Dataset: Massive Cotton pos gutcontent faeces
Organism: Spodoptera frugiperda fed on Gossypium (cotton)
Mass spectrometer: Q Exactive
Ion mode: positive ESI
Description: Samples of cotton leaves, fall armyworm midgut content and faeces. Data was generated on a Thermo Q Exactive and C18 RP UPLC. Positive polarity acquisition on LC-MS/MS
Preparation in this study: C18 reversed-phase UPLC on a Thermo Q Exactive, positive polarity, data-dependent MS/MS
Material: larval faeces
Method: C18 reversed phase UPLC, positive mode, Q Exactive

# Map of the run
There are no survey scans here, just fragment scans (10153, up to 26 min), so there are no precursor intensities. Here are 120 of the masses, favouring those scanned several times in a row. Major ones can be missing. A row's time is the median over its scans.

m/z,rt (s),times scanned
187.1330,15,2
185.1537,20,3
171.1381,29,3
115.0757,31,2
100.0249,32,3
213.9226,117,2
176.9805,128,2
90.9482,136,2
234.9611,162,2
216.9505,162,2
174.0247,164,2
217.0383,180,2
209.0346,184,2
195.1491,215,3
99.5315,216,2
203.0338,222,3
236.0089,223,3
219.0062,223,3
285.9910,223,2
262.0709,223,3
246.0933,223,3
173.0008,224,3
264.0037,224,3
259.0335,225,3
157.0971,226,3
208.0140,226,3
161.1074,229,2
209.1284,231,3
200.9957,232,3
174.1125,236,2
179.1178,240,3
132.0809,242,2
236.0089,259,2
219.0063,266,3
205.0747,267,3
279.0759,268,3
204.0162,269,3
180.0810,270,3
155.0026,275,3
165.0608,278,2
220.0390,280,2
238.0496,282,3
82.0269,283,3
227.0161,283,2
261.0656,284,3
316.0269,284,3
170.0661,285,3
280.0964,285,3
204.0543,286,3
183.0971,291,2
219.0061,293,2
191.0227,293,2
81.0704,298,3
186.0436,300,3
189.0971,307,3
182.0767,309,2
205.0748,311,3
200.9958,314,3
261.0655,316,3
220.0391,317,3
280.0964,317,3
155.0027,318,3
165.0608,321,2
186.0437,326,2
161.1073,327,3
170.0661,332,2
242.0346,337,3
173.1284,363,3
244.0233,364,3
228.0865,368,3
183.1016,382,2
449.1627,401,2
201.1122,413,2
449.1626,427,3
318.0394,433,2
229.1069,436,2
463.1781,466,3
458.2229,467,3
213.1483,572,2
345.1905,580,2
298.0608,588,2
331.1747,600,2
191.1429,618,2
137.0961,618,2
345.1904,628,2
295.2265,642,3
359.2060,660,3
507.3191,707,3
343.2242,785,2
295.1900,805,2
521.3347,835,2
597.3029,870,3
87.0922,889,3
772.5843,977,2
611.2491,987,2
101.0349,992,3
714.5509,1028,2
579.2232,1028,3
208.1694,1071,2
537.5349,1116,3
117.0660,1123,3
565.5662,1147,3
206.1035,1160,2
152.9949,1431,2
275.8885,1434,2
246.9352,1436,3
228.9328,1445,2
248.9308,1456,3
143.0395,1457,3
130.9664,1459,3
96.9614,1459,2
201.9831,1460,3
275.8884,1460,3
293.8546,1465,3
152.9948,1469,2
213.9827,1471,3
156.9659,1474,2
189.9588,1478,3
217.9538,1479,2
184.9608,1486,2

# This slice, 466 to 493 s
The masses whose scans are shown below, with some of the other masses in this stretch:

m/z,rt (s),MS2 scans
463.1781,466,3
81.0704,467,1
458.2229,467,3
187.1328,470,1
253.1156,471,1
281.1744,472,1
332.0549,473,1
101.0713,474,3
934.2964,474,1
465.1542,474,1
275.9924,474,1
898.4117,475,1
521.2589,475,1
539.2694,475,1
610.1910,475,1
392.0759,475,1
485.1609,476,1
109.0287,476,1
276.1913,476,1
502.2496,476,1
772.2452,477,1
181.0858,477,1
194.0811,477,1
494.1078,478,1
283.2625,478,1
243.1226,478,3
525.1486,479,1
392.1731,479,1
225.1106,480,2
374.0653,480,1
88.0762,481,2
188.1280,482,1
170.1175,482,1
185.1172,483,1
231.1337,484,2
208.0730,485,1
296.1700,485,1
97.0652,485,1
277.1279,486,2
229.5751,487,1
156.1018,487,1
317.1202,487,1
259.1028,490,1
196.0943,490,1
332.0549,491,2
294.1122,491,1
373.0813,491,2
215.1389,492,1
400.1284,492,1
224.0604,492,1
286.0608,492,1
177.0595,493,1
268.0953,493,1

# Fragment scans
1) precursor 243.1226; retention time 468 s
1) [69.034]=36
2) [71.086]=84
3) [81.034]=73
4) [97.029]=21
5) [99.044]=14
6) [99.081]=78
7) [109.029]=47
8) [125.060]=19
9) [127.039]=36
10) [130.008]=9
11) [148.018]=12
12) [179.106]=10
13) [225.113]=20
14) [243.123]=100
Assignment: The ion is C12H19O5+. Confidence 1.00.
Assigned peaks: 243.123 = precursor | 225.113 = C12H17O4+ | 127.039 = C6H7O3+ | 125.060 = C7H9O2+ | 109.029 = C6H5O2+ | 99.081 = C6H11O+ | 99.044 = C5H7O2+ | 97.029 = C5H5O2+ | 81.034 = C5H5O+ | 71.086 = C5H11+ | 69.034 = C4H5O+

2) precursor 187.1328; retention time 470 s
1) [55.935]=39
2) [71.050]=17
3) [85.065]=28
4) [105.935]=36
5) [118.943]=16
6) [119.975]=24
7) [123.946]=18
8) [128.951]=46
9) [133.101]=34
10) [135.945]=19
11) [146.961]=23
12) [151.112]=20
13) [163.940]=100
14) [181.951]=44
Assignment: Likely inorganic or metal-containing ion. Confidence 0.80.

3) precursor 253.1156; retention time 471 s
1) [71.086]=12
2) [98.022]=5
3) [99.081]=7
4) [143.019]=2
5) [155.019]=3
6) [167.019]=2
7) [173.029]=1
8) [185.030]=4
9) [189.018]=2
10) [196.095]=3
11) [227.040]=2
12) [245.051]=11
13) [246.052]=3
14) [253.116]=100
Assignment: Ion formula probably C10H18N2NaO4+. Confidence 0.59.
Assigned peaks: 253.116 = precursor | 196.095 = C8H15NNaO3+ | 99.081 = C6H11O+ | 98.022 = C2H5NNaO2+ | 71.086 = C5H11+

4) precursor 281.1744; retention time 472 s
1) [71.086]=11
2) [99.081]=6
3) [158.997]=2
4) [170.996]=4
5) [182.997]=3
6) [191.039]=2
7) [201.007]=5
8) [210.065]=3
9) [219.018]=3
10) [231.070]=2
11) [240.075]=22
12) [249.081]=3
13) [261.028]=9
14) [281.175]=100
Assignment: Ion formula probably C16H25O4+.

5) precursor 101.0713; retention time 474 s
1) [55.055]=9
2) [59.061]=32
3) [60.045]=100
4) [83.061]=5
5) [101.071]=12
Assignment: The ion is C4H9N2O+. Confidence 0.95.
Assigned peaks: 101.071 = precursor | 83.061 = C4H7N2+ | 60.045 = C2H6NO+ | 59.061 = C2H7N2+

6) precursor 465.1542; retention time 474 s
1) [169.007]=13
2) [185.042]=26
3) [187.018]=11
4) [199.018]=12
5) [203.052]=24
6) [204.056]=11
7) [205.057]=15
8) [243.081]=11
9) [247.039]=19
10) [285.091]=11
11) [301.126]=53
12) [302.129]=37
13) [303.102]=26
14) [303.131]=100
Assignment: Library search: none. No formula scored well. Neutral losses: C6H10O5 to 303.102, C6H12O6 to 285.091.

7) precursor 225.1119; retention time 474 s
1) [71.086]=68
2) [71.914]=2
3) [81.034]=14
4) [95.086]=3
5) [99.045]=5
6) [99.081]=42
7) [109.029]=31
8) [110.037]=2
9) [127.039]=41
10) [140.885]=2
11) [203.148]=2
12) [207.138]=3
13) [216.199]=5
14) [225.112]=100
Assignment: The ion is C12H17O4+. Confidence 0.99.
Assigned peaks: 225.112 = precursor | 127.039 = C6H7O3+ | 109.029 = C6H5O2+ | 99.081 = C6H11O+ | 99.045 = C5H7O2+ | 95.086 = C7H11+ | 81.034 = C5H5O+ | 71.086 = C5H11+

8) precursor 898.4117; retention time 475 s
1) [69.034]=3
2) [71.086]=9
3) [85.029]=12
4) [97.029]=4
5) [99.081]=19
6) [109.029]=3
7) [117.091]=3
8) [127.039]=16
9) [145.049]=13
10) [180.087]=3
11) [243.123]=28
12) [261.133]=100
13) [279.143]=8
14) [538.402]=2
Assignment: Likely formula C18H32O12 ([2M+NH4]+, ion C36H68NO24+). Another ion of the same compound would help confirm this. Confidence 0.88.
Assigned peaks: 261.133 = C12H21O6+ | 243.123 = C12H19O5+ | 145.049 = C6H9O4+ | 127.039 = C6H7O3+ | 99.081 = C6H11O+ | 97.029 = C5H5O2+ | 85.029 = C4H5O2+ | 71.086 = C5H11+

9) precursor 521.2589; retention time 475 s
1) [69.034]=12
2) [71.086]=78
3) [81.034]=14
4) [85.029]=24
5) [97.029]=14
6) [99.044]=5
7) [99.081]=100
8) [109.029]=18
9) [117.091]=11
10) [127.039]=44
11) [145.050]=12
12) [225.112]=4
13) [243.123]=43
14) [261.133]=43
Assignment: The ion is C24H41O12+. Confidence 0.99.
Assigned peaks: 261.133 = C12H21O6+ | 243.123 = C12H19O5+ | 225.112 = C12H17O4+ | 145.050 = C6H9O4+ | 127.039 = C6H7O3+ | 117.091 = C6H13O2+ | 109.029 = C6H5O2+ | 99.081 = C6H11O+ | 99.044 = C5H7O2+ | 97.029 = C5H5O2+ | 85.029 = C4H5O2+ | 81.034 = C5H5O+ | 71.086 = C5H11+ | 69.034 = C4H5O+

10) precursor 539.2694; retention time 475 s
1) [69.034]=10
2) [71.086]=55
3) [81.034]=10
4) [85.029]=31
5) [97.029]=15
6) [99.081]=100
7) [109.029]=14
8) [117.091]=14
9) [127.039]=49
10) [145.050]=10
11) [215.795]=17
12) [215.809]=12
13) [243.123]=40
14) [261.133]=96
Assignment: Likely formula C24H42O13 ([M+H]+, ion C24H43O13+). Confidence 0.97. Class: Saccharolipids.
Assigned peaks: 261.133 = C12H21O6+ | 243.123 = C12H19O5+ | 145.050 = C6H9O4+ | 127.039 = C6H7O3+ | 117.091 = C6H13O2+ | 109.029 = C6H5O2+ | 99.081 = C6H11O+ | 97.029 = C5H5O2+ | 85.029 = C4H5O2+ | 81.034 = C5H5O+ | 71.086 = C5H11+ | 69.034 = C4H5O+
Ranked candidates for C24H42O13 [M+H]+: 0.29 CCCCCC(=O)OCC1OC(OC2OC(COC(=O)CCCCC)C(O)C(O)C2O)C(O)C(O)C1O | 0.14 CCCCCC(=O)OC1C(COC2OC(CO)C(OC(=O)CCCCC)C(O)C2O)OC(O)C(O)C1O | 0.10 CCCCCC(=O)OC1C(O)C(O)OC(COC2OC(CO)C(O)C(OC(=O)CCCCC)C2O)C1O | 0.09 CCC(CC)C(=O)OCC1OC(OC2OC(COC(=O)C(CC)CC)C(O)C(O)C2O)C(O)C(O)C1O | 0.38 other

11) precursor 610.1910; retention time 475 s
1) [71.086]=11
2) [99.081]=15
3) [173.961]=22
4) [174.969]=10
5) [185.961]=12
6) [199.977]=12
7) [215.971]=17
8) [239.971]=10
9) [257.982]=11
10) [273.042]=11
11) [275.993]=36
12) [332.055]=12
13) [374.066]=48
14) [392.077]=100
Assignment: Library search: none. No formula scored well. Low-mass fragments fit 99.081 C6H11O+, 71.086 C5H11+.

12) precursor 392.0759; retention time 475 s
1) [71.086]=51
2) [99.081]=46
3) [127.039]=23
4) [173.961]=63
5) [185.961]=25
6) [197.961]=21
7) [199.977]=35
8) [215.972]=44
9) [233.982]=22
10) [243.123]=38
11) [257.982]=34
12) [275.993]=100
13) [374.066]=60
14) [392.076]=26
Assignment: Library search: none. Candidate ion formulas, none certain: C13H18N3O9S+, score 0.89. Top candidate: [M+H]+ of C13H17N3O9S. Under C13H18N3O9S+: fragments: 374.066 C13H16N3O8S+, 275.993 C7H6N3O7S+, 257.982 C7H4N3O6S+, 233.982 C5H4N3O6S+, 185.961 C4N3O4S+, 173.961 C3N3O4S+, 127.039 C6H7O3+, 99.081 C6H11O+, 71.086 C5H11+. Neutral losses: H2O to 374.066.

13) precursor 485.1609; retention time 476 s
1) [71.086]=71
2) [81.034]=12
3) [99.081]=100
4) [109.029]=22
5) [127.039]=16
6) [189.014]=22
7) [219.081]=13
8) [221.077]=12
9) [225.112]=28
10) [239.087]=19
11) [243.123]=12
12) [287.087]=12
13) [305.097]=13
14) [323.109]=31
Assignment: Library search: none. No formula scored well. Neutral losses: C6H10O5 to 323.109, C6H12O6 to 305.097. Low-mass fragments fit 127.039 C6H7O3+, 109.029 C6H5O2+, 99.081 C6H11O+, 81.034 C5H5O+, 71.086 C5H11+.

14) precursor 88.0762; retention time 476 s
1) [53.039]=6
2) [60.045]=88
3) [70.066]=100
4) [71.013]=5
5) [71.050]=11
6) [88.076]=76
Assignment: Likely formula C4H9NO ([M+H]+, ion C4H10NO+). Confidence 0.91.
Assigned peaks: 88.076 = precursor | 71.050 = C4H7O+ | 70.066 = C4H8N+ | 60.045 = C2H6NO+ | 53.039 = C4H5+
Ranked candidates for C4H9NO [M+H]+: 0.43 N-ethylacetamide, CCNC(C)=O | 0.06 3-methylazetidin-2-ol, CC1CNC1O | 0.06 1-methylazetidin-2-ol, CN1CCC1O | 0.04 2-methylazetidin-2-ol, CC1(O)CCN1 | 0.41 other

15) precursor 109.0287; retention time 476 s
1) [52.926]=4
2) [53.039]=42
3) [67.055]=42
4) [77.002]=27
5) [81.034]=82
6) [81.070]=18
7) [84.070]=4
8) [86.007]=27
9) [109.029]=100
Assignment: The ion is C6H5O2+. Confidence 0.98.
Assigned peaks: 109.029 = precursor | 81.034 = C5H5O+ | 53.039 = C4H5+
Ranked candidates: 0.09 5-Hydroxymethyl-2-furancarboxaldehyde, O=Cc1ccc(CO)o1 as [M+H-H2O]+ | 0.09 1,2-Benzoquinone, O=C1C=CC=CC1=O as [M+H]+ | 0.06 1,4-benzoquinone, O=C1C=CC(=O)C=C1 as [M+H]+ | 0.76 other

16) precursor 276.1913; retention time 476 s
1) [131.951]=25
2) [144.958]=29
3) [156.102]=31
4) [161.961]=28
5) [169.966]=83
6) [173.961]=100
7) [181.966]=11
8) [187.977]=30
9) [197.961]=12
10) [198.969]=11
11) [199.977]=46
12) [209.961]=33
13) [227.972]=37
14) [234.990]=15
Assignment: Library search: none. No formula scored well. Low-mass fragments fit 156.102 C8H14NO2+.

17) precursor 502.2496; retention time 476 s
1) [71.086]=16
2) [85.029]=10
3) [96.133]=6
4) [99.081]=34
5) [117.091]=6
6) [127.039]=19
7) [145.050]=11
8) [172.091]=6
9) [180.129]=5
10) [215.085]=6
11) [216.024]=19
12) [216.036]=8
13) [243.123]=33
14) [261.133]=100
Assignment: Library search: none. No formula scored well. Low-mass fragments fit 127.039 C6H7O3+, 99.081 C6H11O+, 85.029 C4H5O2+, 71.086 C5H11+.

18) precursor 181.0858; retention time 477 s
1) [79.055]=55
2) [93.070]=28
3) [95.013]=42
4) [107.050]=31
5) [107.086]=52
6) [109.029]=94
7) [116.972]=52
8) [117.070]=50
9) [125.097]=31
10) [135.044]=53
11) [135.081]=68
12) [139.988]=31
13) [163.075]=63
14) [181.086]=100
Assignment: Likely formula C10H12O3 ([M+H]+, ion C10H13O3+). Confidence 0.72.
Assigned peaks: 181.086 = precursor | 163.075 = C10H11O2+ | 135.081 = C9H11O+ | 135.044 = C8H7O2+ | 125.097 = C8H13O+ | 117.070 = C9H9+ | 109.029 = C6H5O2+ | 107.086 = C8H11+ | 107.050 = C7H7O+ | 95.013 = C5H3O2+ | 93.070 = C7H9+ | 79.055 = C6H7+

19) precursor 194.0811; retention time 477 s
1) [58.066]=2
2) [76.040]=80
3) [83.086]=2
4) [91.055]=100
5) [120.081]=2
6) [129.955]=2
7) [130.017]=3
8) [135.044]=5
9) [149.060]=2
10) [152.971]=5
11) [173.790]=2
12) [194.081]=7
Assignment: Best structure, with high confidence: Phenylacetylglycine, O=C(O)CNC(=O)Cc1ccccc1 (C10H11NO3, [M+H]+). Confidence 0.93.
Assigned peaks: 194.081 = precursor | 135.044 = C8H7O2+ | 91.055 = C7H7+ benzyl/tropylium | 76.040 = C2H6NO2+
Ranked candidates for C10H11NO3 [M+H]+: 0.93 Phenylacetylglycine, O=C(O)CNC(=O)Cc1ccccc1 | 0.07 other

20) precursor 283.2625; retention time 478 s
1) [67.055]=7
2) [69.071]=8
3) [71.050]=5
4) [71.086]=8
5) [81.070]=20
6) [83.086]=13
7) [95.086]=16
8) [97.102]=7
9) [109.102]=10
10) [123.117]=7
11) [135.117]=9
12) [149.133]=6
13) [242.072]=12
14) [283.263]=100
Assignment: Likely formula C18H34O2 ([M+H]+, ion C18H35O2+). Confidence 0.79.
Assigned peaks: 283.263 = precursor | 149.133 = C11H17+ | 135.117 = C10H15+ | 123.117 = C9H15+ | 109.102 = C8H13+ | 97.102 = C7H13+ | 95.086 = C7H11+ | 83.086 = C6H11+ | 81.070 = C6H9+ | 71.086 = C5H11+ | 71.050 = C4H7O+ | 69.071 = C5H9+ | 67.055 = C5H7+

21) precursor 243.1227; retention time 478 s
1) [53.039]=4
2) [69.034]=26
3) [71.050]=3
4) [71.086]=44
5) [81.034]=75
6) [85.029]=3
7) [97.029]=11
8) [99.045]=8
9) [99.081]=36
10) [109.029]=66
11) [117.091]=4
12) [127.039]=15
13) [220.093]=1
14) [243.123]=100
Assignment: The ion is C12H19O5+. Confidence 1.00.
Assigned peaks: 243.123 = precursor | 127.039 = C6H7O3+ | 117.091 = C6H13O2+ | 109.029 = C6H5O2+ | 99.081 = C6H11O+ | 99.045 = C5H7O2+ | 97.029 = C5H5O2+ | 85.029 = C4H5O2+ | 81.034 = C5H5O+ | 71.086 = C5H11+ | 71.050 = C4H7O+ | 69.034 = C4H5O+ | 53.039 = C4H5+

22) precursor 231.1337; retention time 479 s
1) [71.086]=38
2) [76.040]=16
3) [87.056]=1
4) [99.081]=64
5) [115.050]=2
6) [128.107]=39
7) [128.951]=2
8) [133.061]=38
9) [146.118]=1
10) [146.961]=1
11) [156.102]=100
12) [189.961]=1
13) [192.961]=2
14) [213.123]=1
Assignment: Likely formula C10H18N2O4 ([M+H]+, ion C10H19N2O4+). Confidence 0.99. Class: Carboxylic acids and derivatives.
Assigned peaks: 156.102 = C8H14NO2+ | 133.061 = C4H9N2O3+ | 128.107 = C7H14NO+ | 99.081 = C6H11O+ | 76.040 = C2H6NO2+ | 71.086 = C5H11+
Ranked candidates for C10H18N2O4 [M+H]+: 0.17 2-[[2-(hexanoylamino)acetyl]amino]acetic acid, CCCCCC(=O)NCC(=O)NCC(=O)O (in silico) | 0.83 other

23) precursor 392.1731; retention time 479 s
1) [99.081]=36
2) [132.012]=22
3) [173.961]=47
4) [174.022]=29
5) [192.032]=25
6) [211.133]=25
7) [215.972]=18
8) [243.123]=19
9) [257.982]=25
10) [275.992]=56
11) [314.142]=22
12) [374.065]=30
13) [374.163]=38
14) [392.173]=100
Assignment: Ion formula probably C17H30NO7S+. This scan alone may not settle the call. Confidence 0.79.
Assigned peaks: 392.173 = precursor | 374.163 = C17H28NO6S+ | 314.142 = C15H24NO4S+ | 243.123 = C12H19O5+ | 211.133 = C12H19O3+ | 192.032 = C6H10NO4S+ | 174.022 = C6H8NO3S+ | 132.012 = C4H6NO2S+ | 99.081 = C6H11O+

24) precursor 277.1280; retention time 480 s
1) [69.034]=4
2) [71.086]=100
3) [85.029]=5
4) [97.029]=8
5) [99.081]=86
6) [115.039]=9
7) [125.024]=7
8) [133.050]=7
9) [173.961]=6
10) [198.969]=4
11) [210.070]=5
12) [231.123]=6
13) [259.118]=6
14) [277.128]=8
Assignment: The ion is C12H21O7+. Confidence 1.00.
Assigned peaks: 277.128 = precursor | 259.118 = C12H19O6+ | 231.123 = C11H19O5+ | 133.050 = C5H9O4+ | 125.024 = C6H5O3+ | 115.039 = C5H7O3+ | 99.081 = C6H11O+ | 97.029 = C5H5O2+ | 85.029 = C4H5O2+ | 71.086 = C5H11+ | 69.034 = C4H5O+

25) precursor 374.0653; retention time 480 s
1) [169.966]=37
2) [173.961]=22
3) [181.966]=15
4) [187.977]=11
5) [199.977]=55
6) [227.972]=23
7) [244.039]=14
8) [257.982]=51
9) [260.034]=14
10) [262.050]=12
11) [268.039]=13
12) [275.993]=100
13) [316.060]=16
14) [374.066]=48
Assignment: Probably not a sample metabolite as such: iron adduct ion, FeC14H22O8+. Confidence 0.83.

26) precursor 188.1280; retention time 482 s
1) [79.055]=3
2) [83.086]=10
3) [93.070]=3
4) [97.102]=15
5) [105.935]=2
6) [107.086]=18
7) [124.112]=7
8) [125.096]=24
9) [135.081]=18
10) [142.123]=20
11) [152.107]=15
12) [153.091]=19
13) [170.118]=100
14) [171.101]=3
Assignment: Tentatively 9-amino-9-oxononanoic acid, NC(=O)CCCCCCCC(=O)O (C9H17NO3, [M+H]+). Confidence 0.52. Class: Fatty Acyls.
Assigned peaks: 170.118 = C9H16NO2+ | 153.091 = C9H13O2+ | 152.107 = C9H14NO+ | 142.123 = C8H16NO+ | 135.081 = C9H11O+ | 125.096 = C8H13O+ | 124.112 = C8H14N+ | 107.086 = C8H11+ | 97.102 = C7H13+ | 83.086 = C6H11+
Ranked candidates for C9H17NO3 [M+H]+: 0.52 9-amino-9-oxononanoic acid, NC(=O)CCCCCCCC(=O)O | 0.07 8-amino-7-oxononanoic acid, CC(N)C(=O)CCCCCC(=O)O | 0.05 8-amino-2-methyl-8-oxooctanoic acid, CC(CCCCCC(N)=O)C(=O)O | 0.36 other

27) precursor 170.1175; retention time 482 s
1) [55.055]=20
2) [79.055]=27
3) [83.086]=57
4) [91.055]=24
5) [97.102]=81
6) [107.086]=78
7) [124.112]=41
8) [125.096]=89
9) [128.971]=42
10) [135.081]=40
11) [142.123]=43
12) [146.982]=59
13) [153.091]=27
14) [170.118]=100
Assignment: Appears at about the same time as scan 26, and the two masses fit one molecule, C9H17NO3, as [M+H]+ there and [M+H-H2O]+ here. So this ion is probably C9H16NO2+.
Assigned peaks: 170.118 = precursor | 153.091 = C9H13O2+ | 142.123 = C8H16NO+ | 135.081 = C9H11O+ | 125.096 = C8H13O+ | 124.112 = C8H14N+ | 107.086 = C8H11+ | 97.102 = C7H13+ | 91.055 = C7H7+ | 83.086 = C6H11+ | 79.055 = C6H7+ | 55.055 = C4H7+

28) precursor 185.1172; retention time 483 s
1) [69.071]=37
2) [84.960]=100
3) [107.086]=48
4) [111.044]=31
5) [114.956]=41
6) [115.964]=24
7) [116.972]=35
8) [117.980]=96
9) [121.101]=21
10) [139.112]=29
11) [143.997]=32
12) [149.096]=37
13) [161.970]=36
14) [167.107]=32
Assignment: Ion formula probably C10H17O3+. The call may need more than this one scan. Some main peaks are unassigned, so the spectrum may be mixed.

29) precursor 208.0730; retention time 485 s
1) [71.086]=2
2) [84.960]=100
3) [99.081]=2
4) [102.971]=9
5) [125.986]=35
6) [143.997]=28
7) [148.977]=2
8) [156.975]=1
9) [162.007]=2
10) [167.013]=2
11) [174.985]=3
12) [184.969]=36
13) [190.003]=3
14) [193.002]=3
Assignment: Ion formula probably C9H15KNO2+. Another ion of the same compound would help confirm this. Some main peaks are unassigned, so the spectrum may be mixed.

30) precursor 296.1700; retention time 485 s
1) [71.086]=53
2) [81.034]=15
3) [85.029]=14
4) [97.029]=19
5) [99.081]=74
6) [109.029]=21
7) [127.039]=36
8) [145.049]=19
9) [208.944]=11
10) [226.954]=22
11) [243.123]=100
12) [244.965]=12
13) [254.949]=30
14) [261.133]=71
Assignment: Likely formula C12H22O7 ([M+NH4]+, ion C12H26NO7+). Confidence 0.99.
Assigned peaks: 261.133 = C12H21O6+ | 243.123 = C12H19O5+ | 145.049 = C6H9O4+ | 127.039 = C6H7O3+ | 109.029 = C6H5O2+ | 99.081 = C6H11O+ | 97.029 = C5H5O2+ | 85.029 = C4H5O2+ | 81.034 = C5H5O+ | 71.086 = C5H11+
Ranked candidates for C12H22O7 [M+NH4]+: 0.10 [(2R,3R,4S,5R)-2,3,4,5-tetrahydroxy-6-oxohexyl] hexanoate, CCCCCC(=O)OCC(O)C(O)C(O)C(O)C=O | 0.08 CCCCCC(=O)OCC1OC(O)C(O)C(O)C1O | 0.82 other

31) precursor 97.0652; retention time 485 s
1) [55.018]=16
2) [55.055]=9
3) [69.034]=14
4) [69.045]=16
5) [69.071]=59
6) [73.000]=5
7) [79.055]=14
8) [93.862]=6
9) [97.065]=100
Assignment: Likely formula C6H8O ([M+H]+, ion C6H9O+). Confidence 0.82.
Assigned peaks: 97.065 = precursor | 79.055 = C6H7+ | 69.071 = C5H9+ | 69.034 = C4H5O+ | 55.055 = C4H7+ | 55.018 = C3H3O+
Ranked candidates for C6H8O [M+H]+: 0.12 2-cyclohexen-1-one, O=C1C=CCCC1 | 0.11 3-methyl-2-cyclopenten-1-one, CC1=CC(=O)CC1 | 0.06 CC1=CCCC1=O | 0.71 other

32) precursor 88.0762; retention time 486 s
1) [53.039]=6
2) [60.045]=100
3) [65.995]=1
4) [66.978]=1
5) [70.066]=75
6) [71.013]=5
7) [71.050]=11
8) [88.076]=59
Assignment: Likely formula C4H9NO ([M+H]+, ion C4H10NO+). Confidence 0.91.
Assigned peaks: 88.076 = precursor | 71.050 = C4H7O+ | 70.066 = C4H8N+ | 60.045 = C2H6NO+ | 53.039 = C4H5+
Ranked candidates for C4H9NO [M+H]+: 0.43 N-ethylacetamide, CCNC(C)=O | 0.06 3-methylazetidin-2-ol, CC1CNC1O | 0.06 1-methylazetidin-2-ol, CN1CCC1O | 0.04 2-methylazetidin-2-ol, CC1(O)CCN1 | 0.41 other

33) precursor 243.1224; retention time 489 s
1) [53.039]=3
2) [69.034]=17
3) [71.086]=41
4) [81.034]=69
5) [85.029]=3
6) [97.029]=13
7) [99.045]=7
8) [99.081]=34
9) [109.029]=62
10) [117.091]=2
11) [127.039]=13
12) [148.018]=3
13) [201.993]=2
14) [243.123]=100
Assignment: The ion is C12H19O5+. Confidence 1.00.
Assigned peaks: 243.123 = precursor | 127.039 = C6H7O3+ | 109.029 = C6H5O2+ | 99.081 = C6H11O+ | 99.045 = C5H7O2+ | 97.029 = C5H5O2+ | 85.029 = C4H5O2+ | 81.034 = C5H5O+ | 71.086 = C5H11+ | 69.034 = C4H5O+ | 53.039 = C4H5+

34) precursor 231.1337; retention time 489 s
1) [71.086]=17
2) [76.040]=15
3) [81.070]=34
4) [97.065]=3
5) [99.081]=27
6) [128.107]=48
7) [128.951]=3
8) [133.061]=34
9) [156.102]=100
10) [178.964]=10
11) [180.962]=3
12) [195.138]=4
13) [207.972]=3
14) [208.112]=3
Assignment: Likely formula C10H18N2O4 ([M+H]+, ion C10H19N2O4+). Confidence 0.97. Class: Carboxylic acids and derivatives.
Assigned peaks: 156.102 = C8H14NO2+ | 133.061 = C4H9N2O3+ | 128.107 = C7H14NO+ | 99.081 = C6H11O+ | 81.070 = C6H9+ | 76.040 = C2H6NO2+ | 71.086 = C5H11+
Ranked candidates for C10H18N2O4 [M+H]+: 0.17 2-[[2-(hexanoylamino)acetyl]amino]acetic acid, CCCCCC(=O)NCC(=O)NCC(=O)O (in silico) | 0.83 other

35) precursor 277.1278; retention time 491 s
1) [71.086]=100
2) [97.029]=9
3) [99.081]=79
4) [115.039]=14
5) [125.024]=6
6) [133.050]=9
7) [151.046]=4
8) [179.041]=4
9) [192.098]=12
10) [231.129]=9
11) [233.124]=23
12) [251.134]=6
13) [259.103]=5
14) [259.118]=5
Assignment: The ion is C12H21O7+. Confidence 1.00.
Assigned peaks: 259.118 = C12H19O6+ | 133.050 = C5H9O4+ | 125.024 = C6H5O3+ | 115.039 = C5H7O3+ | 99.081 = C6H11O+ | 97.029 = C5H5O2+ | 71.086 = C5H11+

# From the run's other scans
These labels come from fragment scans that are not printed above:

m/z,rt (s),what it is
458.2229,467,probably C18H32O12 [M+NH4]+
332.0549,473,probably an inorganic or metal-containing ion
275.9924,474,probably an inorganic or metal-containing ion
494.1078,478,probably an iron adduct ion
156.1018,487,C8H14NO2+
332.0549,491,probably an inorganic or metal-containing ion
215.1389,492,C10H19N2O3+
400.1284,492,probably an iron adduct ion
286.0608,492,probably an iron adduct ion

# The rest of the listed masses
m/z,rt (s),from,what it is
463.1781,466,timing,probably [M+Na]+ of the molecule that gives 458.2229 (C18H32O12)
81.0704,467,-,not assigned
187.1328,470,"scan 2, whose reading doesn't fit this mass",not assigned
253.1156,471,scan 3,tentatively C10H18N2NaO4+
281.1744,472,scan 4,tentatively C16H25O4+
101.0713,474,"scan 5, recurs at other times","C4H9N2O+ (perhaps background, or a peak's tail)"
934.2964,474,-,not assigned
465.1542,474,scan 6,not assigned
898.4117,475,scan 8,probably C18H32O12 [2M+NH4]+
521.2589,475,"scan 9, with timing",probably [M+H-H2O]+ of the molecule that gives 539.2694 (C24H42O13)
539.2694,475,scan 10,probably C24H42O13 [M+H]+
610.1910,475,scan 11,not assigned
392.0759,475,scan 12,not assigned
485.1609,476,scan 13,not assigned
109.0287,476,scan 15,C6H5O2+
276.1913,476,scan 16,not assigned
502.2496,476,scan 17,not assigned
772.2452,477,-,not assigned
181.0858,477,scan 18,probably C10H12O3 [M+H]+
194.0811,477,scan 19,"Phenylacetylglycine, C10H11NO3 [M+H]+"
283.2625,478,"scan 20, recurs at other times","probably C18H34O2 [M+H]+ (perhaps background, or a peak's tail)"
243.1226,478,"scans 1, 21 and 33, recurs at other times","C12H19O5+ (perhaps background, or a peak's tail)"
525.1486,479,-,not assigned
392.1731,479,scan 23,tentatively C17H30NO7S+
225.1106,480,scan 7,C12H17O4+
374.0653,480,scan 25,probably an iron adduct ion
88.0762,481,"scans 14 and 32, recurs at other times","probably C4H9NO [M+H]+ (perhaps background, or a peak's tail)"
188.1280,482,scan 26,"tentatively 9-amino-9-oxononanoic acid, C9H17NO3 [M+H]+"
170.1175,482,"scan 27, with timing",probably [M+H-H2O]+ of the molecule that gives 188.1280 (tentatively 9-amino-9-oxononanoic acid)
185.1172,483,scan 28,tentatively C10H17O3+ (the spectrum may be mixed)
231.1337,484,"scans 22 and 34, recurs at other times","probably C10H18N2O4 [M+H]+ (perhaps background, or a peak's tail)"
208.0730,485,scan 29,tentatively C9H15KNO2+ (the spectrum may be mixed)
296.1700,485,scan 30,probably C12H22O7 [M+NH4]+
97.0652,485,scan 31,probably C6H8O [M+H]+
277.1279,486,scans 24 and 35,C12H21O7+
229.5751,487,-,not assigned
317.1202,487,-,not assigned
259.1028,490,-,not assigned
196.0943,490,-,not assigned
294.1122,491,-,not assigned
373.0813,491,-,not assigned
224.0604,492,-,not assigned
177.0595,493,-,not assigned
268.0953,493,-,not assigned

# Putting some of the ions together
- At 467 s, 2 masses probably come from one molecule, C18H32O12: 458.2229 [M+NH4]+ and 463.1781 [M+Na]+.
- At 475 s, 2 masses probably come from one molecule, C24H42O13: 539.2694 [M+H]+ and 521.2589 [M+H-H2O]+.
- At 482 s, 2 masses probably come from one molecule, tentatively 9-amino-9-oxononanoic acid (C9H17NO3): 188.1280 [M+H]+ and 170.1175 [M+H-H2O]+.